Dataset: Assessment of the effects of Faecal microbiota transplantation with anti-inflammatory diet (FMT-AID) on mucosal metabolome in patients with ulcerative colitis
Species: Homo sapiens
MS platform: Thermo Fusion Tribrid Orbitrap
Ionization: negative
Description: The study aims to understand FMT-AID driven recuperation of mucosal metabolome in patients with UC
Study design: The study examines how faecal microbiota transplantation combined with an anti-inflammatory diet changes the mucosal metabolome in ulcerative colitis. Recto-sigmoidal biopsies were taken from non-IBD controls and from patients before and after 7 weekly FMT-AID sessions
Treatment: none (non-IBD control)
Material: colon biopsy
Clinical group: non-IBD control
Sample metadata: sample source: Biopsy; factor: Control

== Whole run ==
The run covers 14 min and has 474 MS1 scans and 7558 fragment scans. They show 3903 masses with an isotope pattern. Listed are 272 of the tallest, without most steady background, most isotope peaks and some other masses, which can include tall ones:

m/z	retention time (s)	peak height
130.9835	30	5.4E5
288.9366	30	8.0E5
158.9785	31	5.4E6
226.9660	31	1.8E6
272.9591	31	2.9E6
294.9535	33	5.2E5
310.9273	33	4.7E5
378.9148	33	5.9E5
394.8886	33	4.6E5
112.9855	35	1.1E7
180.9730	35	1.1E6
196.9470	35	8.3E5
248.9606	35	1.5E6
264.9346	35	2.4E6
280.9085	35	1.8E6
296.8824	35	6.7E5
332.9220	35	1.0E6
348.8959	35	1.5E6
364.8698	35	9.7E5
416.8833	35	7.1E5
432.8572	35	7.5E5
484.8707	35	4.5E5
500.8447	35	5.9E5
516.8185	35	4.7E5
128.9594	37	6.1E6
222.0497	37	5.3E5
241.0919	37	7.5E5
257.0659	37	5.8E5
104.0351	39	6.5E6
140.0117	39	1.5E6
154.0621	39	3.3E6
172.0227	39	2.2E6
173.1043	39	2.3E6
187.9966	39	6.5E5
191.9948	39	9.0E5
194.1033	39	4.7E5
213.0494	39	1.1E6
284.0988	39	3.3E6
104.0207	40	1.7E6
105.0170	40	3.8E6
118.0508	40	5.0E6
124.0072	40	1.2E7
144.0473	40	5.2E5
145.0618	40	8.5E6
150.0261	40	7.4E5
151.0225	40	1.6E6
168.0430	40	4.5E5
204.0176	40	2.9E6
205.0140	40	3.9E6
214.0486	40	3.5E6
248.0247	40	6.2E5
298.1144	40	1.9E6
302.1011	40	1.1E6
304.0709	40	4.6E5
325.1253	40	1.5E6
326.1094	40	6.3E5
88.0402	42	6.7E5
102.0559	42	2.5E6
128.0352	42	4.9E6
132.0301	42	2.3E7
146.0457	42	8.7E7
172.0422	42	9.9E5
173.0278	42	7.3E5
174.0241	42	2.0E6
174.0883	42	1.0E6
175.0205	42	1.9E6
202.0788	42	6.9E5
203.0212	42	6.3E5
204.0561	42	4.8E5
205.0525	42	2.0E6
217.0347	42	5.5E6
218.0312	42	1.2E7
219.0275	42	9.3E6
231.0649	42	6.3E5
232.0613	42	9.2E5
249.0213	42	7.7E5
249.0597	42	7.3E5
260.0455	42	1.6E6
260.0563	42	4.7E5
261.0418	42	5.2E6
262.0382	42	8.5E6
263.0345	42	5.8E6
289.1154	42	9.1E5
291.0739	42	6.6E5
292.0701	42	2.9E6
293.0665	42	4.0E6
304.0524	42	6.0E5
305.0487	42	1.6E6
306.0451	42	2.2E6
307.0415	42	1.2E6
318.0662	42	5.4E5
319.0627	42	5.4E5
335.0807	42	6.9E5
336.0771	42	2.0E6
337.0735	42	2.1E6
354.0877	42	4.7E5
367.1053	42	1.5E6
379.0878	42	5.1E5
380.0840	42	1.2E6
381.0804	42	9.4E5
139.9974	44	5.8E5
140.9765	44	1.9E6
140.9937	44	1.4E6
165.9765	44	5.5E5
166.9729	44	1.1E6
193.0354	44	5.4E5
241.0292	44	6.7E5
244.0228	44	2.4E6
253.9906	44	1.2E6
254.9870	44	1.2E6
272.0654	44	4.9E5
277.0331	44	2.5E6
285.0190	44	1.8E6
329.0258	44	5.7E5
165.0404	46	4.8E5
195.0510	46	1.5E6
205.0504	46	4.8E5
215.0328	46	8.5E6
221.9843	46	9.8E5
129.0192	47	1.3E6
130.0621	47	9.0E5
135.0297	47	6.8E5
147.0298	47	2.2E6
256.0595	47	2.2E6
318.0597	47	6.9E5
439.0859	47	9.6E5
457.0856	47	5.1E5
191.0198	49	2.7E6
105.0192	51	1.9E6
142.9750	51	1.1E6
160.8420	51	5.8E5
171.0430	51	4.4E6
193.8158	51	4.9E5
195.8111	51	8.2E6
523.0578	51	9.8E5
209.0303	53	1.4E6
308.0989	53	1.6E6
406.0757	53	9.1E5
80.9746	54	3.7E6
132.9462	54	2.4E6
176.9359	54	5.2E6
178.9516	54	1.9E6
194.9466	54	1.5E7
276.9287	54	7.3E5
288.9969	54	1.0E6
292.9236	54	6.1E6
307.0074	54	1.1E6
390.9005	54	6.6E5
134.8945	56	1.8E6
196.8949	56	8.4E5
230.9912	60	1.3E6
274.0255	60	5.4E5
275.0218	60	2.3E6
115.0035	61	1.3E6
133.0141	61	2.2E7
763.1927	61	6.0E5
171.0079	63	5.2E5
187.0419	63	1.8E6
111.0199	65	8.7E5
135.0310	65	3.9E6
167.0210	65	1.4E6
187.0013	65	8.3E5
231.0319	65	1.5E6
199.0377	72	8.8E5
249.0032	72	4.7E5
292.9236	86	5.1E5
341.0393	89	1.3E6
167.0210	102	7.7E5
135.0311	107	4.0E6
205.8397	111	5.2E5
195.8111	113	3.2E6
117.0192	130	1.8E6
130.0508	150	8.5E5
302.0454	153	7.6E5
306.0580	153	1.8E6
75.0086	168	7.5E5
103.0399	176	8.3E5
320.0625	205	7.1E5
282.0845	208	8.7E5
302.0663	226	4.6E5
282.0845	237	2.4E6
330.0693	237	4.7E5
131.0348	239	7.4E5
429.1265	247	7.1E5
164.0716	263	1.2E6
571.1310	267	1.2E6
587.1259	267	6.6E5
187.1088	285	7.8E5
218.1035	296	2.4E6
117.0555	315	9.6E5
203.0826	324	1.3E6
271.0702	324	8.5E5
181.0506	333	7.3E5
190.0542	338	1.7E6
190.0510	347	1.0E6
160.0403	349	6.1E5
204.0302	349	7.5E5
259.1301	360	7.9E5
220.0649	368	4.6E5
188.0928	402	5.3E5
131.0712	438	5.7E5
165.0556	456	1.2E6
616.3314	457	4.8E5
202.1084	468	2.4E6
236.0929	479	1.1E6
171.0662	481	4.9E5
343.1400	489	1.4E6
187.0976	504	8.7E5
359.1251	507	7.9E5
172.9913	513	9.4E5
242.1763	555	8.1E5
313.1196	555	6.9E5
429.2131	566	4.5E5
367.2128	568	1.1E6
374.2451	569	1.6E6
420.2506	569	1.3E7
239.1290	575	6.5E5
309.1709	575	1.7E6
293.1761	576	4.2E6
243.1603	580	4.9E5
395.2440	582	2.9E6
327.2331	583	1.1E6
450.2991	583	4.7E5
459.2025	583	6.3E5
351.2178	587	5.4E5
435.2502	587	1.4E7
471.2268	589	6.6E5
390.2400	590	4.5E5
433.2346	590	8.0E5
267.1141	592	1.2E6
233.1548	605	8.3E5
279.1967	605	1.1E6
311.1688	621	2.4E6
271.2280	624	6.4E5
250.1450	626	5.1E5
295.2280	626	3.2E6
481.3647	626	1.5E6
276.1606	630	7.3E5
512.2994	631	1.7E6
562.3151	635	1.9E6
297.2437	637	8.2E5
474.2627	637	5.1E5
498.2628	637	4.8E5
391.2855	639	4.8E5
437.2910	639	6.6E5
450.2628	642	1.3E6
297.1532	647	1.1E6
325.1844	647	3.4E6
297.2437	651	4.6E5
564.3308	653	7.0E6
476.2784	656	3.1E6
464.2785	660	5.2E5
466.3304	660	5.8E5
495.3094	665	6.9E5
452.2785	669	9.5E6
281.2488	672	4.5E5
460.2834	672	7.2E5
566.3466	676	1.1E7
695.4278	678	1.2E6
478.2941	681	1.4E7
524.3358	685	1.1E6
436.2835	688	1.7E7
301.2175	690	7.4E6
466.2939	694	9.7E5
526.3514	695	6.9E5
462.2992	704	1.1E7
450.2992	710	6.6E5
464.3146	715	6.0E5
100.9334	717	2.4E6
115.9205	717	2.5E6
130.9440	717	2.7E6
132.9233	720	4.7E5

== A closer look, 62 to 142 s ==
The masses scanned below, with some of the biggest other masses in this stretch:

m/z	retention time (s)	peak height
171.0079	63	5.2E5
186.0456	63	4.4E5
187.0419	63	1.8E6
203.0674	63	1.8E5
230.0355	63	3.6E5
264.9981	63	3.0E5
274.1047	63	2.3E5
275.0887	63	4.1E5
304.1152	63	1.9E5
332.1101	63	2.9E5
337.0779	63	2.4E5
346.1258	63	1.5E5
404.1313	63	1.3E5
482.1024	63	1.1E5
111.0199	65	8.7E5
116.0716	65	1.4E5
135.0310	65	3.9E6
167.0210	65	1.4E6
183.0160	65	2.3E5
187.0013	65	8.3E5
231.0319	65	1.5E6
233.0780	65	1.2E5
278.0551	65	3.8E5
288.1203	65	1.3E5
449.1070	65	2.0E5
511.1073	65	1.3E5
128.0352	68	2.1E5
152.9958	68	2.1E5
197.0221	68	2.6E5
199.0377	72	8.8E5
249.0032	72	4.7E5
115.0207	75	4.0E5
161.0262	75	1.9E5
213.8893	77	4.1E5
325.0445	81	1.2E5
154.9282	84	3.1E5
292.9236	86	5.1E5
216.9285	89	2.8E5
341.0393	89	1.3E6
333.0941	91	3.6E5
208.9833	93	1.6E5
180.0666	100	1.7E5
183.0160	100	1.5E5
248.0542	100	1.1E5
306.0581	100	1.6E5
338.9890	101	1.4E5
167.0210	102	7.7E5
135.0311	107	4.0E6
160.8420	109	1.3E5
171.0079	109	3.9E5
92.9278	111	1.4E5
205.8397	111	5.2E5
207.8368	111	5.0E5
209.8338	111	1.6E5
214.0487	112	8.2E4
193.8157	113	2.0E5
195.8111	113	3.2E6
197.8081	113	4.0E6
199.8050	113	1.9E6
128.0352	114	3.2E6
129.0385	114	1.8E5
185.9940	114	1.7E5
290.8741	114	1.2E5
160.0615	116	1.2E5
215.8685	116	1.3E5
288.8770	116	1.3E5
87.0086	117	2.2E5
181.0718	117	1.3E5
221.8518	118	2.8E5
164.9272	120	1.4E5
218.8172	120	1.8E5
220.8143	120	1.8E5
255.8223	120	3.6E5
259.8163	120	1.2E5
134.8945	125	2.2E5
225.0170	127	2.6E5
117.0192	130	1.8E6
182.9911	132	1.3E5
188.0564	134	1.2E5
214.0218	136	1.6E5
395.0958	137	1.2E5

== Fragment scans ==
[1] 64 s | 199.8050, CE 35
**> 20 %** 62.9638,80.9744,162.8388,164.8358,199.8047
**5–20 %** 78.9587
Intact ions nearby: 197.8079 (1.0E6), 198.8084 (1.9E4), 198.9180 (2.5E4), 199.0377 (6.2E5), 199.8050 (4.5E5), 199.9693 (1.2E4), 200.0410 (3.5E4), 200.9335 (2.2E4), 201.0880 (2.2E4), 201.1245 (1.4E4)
Reads as inorganic or metal-containing ion.

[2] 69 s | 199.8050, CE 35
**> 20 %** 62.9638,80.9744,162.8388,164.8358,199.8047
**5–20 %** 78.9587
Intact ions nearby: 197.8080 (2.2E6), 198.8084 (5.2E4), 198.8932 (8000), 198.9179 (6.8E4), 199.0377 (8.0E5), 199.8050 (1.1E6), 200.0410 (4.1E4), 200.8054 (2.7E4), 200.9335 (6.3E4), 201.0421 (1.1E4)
Reads as inorganic or metal-containing ion.

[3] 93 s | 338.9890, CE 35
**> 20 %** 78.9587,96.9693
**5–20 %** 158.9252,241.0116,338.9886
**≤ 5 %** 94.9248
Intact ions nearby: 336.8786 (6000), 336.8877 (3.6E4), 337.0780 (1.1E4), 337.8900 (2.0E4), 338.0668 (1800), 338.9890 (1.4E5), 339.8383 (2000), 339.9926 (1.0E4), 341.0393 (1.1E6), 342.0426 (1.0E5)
Likely formula C6H14O12P2 ([M-H]-, ion C6H13O12P2-). Class: Organooxygen compounds.

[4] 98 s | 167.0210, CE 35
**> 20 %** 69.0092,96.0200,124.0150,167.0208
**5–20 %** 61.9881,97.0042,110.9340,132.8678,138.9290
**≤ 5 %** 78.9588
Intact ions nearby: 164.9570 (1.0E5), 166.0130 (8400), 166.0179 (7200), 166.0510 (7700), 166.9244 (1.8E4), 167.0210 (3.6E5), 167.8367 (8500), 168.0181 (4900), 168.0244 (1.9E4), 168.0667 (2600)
Best structure, with high confidence: Uric acid, O=c1[nH]c(=O)c2[nH]c(O)nc2[nH]1 (C5H4N4O3, [M-H]-). Class: Imidazopyrimidines.
Ranked candidates for C5H4N4O3 [M-H]-: Uric acid, O=c1[nH]c(=O)c2[nH]c(O)nc2[nH]1, p=0.92; none of these, p=0.08

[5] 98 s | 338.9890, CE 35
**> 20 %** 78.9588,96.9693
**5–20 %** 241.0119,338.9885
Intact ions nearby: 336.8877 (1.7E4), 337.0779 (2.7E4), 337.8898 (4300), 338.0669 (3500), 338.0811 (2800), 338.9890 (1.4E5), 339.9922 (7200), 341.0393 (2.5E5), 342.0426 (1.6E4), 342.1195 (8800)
Likely formula C6H14O12P2 ([M-H]-, ion C6H13O12P2-). Class: Organooxygen compounds.

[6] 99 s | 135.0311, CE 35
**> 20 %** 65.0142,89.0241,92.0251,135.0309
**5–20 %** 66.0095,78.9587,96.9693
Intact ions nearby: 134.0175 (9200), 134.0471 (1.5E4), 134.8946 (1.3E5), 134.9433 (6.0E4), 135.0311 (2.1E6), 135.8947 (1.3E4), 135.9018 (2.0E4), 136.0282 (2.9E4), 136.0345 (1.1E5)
Peaks explained: 92.0251 C4H2N3-, 65.0142 C3HN2-. Ion formula C5H3N4O-; adduct and structure open.

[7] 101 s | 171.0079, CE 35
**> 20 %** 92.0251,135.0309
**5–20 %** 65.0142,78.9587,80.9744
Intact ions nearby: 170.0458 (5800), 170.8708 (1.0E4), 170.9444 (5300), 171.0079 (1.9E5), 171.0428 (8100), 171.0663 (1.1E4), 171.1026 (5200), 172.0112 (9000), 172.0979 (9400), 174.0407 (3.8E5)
Assigned ions: 135.0309 C5H3N4O-, 92.0251 C4H2N3-, 65.0142 C3HN2-. Ion formula C5H4ClN4O-; adduct and structure open.

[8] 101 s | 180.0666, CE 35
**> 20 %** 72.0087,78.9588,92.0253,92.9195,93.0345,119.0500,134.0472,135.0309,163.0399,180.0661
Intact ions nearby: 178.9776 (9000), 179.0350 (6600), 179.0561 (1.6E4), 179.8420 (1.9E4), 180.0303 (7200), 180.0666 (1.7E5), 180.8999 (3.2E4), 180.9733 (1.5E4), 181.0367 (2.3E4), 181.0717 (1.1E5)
Neutral losses: NH3 to 163.0399. No formula scored well. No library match.

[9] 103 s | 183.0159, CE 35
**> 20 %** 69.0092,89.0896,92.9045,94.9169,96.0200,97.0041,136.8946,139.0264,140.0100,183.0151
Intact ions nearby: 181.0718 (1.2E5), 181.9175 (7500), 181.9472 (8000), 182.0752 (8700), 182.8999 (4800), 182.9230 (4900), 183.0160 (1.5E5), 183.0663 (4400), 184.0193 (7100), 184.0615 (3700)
Neutral losses: HNCO to 140.0100, CO2 to 139.0264. Likely formula C5H4N4O4 ([M-H]-, ion C5H3N4O4-).

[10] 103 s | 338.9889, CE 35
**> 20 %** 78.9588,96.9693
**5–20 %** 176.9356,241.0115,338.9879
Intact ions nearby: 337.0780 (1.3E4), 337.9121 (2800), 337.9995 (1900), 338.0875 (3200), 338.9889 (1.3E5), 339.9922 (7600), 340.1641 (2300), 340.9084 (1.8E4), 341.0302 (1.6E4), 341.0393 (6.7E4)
Likely formula C6H14O12P2 ([M-H]-, ion C6H13O12P2-). Class: Organooxygen compounds.

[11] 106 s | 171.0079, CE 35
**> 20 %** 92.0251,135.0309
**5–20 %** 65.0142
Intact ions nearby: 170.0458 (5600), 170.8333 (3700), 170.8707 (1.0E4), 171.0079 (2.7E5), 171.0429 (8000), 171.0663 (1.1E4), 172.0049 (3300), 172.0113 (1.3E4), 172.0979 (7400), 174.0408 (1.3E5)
Ion formula C5H4ClN4O-; adduct and structure open.

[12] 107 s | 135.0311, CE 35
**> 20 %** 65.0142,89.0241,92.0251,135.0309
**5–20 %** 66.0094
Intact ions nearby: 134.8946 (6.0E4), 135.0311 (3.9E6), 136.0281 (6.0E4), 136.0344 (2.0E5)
Peaks explained: 92.0251 C4H2N3-, 65.0142 C3HN2-. Putatively Hypoxanthine (C5H4N4O, [M-H]-): O=c1nc[nH]c2nc[nH]c12 No standard was run, so an isomer is possible. (Organoheterocyclic compounds / Imidazopyrimidines)

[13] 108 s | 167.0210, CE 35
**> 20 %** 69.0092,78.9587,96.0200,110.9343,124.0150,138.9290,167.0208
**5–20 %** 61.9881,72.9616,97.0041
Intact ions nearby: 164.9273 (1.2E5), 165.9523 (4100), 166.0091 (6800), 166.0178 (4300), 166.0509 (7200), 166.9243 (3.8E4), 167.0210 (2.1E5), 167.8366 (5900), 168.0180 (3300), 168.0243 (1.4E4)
Fragment formulas: 124.0150 C4H2N3O2-, 96.0200 C3H2N3O-, 69.0092 C2HN2O-. Ion formula C5H3N4O3-; adduct and structure open. Class: Imidazopyrimidines.

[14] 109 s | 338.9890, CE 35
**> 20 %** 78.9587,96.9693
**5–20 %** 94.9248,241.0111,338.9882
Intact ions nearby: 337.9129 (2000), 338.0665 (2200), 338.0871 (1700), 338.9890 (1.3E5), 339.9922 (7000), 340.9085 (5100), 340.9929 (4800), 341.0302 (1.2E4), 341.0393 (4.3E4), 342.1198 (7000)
Assigned product ions: 241.0111 C6H10O8P-, 96.9693 H2O4P-, 78.9587 O3P-. Likely formula C6H14O12P2 ([M-H]-, ion C6H13O12P2-). Class: Organooxygen compounds.

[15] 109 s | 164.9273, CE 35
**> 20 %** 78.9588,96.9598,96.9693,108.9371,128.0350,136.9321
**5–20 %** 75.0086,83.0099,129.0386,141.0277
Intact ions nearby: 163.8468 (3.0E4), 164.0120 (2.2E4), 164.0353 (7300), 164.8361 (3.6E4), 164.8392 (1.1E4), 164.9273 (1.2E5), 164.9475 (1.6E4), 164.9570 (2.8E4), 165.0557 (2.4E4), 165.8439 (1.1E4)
Reads as inorganic or metal-containing ion. The spectrum may be mixed.

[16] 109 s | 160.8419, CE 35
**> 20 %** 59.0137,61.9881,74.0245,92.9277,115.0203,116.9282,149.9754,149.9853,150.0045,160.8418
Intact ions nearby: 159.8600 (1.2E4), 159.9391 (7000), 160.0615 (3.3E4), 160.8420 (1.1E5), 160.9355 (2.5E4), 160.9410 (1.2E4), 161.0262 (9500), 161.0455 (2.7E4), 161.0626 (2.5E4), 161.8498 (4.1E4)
No formula scored well. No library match.

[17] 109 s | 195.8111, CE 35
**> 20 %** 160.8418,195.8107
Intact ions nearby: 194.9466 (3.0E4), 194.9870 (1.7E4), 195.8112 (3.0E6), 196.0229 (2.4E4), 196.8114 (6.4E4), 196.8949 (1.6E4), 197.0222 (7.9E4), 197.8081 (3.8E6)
Reads as inorganic or metal-containing ion. This scan alone may not settle the call.

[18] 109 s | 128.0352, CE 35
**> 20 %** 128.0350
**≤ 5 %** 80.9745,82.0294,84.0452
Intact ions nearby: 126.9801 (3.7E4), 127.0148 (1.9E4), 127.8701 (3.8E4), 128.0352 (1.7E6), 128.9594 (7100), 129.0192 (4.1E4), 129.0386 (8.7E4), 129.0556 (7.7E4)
Fragment formulas: 84.0452 C4H6NO-, 82.0294 C4H4NO-. Ion formula C5H6NO3-; adduct and structure open.

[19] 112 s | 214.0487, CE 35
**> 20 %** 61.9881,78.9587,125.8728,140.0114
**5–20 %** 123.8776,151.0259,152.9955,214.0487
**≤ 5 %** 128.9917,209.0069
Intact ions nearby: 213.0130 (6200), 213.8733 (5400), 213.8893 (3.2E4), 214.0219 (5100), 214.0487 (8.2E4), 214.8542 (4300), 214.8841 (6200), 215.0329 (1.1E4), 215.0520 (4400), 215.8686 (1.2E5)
Ion formula C5H13NO6P-; adduct and structure open. Class: Glycerophospholipids.

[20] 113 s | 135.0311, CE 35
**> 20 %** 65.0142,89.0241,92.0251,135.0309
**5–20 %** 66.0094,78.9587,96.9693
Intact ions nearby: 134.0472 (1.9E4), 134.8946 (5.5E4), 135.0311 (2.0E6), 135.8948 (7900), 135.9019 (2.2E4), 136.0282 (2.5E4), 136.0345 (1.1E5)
Ion formula C5H3N4O-; adduct and structure open.

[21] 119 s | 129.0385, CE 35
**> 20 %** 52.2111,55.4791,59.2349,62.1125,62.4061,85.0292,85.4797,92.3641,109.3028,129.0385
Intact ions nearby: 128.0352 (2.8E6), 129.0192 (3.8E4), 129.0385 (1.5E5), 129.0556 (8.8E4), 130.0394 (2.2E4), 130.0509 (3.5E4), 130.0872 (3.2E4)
Best ion formula, uncertain: C5H6NO3-. The selected precursor is its M+1 isotope peak. The spectrum may be mixed.

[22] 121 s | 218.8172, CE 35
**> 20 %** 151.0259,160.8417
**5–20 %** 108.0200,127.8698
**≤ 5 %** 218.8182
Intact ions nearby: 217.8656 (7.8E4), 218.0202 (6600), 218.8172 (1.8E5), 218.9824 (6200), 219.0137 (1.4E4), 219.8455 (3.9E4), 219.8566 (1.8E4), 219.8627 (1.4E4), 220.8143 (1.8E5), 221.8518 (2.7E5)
Reads as inorganic or metal-containing ion.

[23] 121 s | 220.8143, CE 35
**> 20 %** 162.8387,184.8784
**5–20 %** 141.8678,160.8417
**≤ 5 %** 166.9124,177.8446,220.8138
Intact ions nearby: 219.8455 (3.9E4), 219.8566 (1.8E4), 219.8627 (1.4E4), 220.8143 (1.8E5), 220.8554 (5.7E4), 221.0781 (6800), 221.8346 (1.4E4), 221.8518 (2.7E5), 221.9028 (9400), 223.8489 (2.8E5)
Reads as inorganic or metal-containing ion.

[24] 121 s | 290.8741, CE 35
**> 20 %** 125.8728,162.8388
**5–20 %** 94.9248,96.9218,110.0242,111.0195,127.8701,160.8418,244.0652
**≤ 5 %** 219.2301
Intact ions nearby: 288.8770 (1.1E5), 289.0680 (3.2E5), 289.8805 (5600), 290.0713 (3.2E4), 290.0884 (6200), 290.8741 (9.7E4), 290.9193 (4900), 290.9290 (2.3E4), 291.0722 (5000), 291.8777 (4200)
Reads as inorganic or metal-containing ion.

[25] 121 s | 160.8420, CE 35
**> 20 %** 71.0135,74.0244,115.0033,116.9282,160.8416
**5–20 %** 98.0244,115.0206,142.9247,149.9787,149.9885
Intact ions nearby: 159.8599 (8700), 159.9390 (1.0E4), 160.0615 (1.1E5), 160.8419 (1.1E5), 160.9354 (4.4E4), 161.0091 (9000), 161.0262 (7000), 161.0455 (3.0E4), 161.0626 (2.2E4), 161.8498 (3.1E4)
No formula scored well. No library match. The spectrum may be mixed.

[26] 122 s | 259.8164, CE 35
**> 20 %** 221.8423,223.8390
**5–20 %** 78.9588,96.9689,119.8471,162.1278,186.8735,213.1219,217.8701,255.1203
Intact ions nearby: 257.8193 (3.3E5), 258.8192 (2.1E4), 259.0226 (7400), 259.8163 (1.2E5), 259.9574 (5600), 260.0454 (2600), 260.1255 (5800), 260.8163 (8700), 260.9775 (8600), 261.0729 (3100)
Reads as inorganic or metal-containing ion.

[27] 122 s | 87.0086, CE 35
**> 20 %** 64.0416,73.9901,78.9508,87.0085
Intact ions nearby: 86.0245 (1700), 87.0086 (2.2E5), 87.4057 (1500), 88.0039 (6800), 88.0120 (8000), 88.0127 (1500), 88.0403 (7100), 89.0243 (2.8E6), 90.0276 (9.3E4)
Best ion formula, uncertain: C3H3O3-. This scan alone may not settle the call.

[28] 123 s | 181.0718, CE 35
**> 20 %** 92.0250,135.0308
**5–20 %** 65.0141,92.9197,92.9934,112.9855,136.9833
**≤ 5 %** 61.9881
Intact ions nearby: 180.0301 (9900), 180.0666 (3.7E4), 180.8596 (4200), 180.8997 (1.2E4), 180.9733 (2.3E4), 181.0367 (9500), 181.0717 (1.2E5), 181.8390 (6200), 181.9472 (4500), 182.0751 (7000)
Best ion formula, uncertain: C6H13O6-. This scan alone may not settle the call.

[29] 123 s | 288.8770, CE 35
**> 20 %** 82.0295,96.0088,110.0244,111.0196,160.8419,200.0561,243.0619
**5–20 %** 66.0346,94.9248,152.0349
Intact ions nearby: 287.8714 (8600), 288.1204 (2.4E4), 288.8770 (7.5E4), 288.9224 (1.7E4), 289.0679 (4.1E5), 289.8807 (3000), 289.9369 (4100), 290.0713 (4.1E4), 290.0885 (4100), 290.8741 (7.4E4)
Reads as inorganic or metal-containing ion. This scan alone may not settle the call. The spectrum may be mixed.

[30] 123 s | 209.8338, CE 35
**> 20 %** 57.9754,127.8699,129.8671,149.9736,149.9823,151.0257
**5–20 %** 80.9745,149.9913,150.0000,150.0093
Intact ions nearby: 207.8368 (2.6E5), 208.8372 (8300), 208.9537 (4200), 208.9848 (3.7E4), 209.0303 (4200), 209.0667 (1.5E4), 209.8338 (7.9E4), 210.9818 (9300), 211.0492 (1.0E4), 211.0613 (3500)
Reads as inorganic or metal-containing ion. This scan alone may not settle the call.

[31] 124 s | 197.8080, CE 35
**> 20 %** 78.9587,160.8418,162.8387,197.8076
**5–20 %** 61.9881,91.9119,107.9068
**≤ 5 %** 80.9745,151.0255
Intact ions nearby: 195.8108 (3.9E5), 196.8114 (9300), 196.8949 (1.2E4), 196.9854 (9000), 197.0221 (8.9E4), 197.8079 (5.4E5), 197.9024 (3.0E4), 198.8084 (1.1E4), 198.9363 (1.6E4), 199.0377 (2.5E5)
Reads as inorganic or metal-containing ion.

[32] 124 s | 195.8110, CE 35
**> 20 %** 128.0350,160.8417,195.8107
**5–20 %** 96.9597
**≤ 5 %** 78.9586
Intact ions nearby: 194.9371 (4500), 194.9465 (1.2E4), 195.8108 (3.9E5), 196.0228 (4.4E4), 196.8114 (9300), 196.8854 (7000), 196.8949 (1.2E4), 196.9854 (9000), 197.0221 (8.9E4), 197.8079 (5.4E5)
Reads as inorganic or metal-containing ion.

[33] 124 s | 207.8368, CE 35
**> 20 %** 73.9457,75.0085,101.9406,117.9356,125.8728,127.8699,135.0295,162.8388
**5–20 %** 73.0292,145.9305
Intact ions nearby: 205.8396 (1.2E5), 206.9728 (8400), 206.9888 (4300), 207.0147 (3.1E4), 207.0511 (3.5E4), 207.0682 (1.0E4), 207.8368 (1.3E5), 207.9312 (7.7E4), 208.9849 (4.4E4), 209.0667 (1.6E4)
Reads as inorganic or metal-containing ion.

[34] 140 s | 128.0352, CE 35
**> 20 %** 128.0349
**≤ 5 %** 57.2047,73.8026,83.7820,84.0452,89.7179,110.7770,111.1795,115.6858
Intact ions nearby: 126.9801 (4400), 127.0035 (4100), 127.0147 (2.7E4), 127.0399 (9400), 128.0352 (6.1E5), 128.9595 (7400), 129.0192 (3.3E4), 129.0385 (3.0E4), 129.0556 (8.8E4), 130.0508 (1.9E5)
Neutral losses: CO2 to 84.0452. Ion formula C5H6NO3-; adduct and structure open. This scan alone may not settle the call.

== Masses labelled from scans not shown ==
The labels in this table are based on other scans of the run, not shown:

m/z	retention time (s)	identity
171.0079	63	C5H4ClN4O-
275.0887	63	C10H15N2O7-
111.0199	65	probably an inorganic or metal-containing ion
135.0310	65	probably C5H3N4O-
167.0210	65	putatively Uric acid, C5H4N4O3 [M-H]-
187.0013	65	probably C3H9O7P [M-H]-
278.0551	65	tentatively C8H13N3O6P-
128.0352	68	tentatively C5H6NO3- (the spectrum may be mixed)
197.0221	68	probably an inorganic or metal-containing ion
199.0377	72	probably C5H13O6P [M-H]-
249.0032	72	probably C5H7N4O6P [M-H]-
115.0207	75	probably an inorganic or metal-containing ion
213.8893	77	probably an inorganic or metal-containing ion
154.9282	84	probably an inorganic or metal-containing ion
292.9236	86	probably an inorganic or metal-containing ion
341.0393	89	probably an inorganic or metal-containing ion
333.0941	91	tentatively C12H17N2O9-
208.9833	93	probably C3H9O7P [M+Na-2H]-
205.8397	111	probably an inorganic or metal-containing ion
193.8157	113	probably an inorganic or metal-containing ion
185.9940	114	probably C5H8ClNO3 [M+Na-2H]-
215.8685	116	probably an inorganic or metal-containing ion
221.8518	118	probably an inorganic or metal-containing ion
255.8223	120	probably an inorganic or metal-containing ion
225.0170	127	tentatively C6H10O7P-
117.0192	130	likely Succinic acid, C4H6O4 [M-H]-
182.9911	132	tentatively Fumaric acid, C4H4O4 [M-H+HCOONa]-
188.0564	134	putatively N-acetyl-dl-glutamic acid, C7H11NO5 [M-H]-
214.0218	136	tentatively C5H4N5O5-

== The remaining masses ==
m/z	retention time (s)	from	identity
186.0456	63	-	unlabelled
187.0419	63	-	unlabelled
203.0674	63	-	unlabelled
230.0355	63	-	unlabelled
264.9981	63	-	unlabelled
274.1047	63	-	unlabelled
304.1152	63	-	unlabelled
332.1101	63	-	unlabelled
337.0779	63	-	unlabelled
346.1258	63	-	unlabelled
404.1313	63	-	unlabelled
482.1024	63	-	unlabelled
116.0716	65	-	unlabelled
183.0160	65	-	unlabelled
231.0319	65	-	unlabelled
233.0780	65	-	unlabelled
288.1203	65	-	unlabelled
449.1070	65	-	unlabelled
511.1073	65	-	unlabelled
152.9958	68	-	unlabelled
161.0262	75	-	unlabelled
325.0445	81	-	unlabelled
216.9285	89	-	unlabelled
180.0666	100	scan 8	unlabelled
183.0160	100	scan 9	probably C5H4N4O4 [M-H]-
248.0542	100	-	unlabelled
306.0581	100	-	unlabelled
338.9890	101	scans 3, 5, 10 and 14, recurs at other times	probably C6H14O12P2 [M-H]- (perhaps background, or a peak's tail)
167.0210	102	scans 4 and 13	Uric acid, C5H4N4O3 [M-H]-
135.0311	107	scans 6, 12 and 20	putatively Hypoxanthine, C5H4N4O [M-H]-
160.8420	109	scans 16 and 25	unlabelled
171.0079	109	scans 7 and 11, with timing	probably [M+Cl]- of the molecule that gives 135.0311 (putatively Hypoxanthine)
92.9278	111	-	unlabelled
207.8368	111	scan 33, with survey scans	probably an isotope peak of 205.8397
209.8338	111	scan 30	probably an inorganic or metal-containing ion
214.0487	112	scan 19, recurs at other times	C5H13NO6P- (perhaps background, or a peak's tail)
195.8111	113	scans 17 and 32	probably an inorganic or metal-containing ion
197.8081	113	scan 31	probably an inorganic or metal-containing ion
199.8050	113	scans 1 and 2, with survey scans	probably an isotope peak of 197.8081
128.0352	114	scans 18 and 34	C5H6NO3-
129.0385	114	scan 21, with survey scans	probably an isotope peak of 128.0352
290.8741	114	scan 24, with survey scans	probably an isotope peak of 288.8770
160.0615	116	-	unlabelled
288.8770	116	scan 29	probably an inorganic or metal-containing ion
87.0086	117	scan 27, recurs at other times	tentatively C3H3O3- (perhaps background, or a peak's tail)
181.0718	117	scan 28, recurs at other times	tentatively C6H13O6- (perhaps background, or a peak's tail)
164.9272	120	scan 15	probably an inorganic or metal-containing ion
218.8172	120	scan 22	probably an inorganic or metal-containing ion
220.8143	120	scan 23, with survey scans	probably an isotope peak of 218.8172
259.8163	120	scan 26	probably an inorganic or metal-containing ion
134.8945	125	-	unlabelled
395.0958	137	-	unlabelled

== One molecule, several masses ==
- At 107 s, 2 masses probably come from one molecule, putatively Hypoxanthine (C5H4N4O): 135.0311 [M-H]- and 171.0079 [M+Cl]-.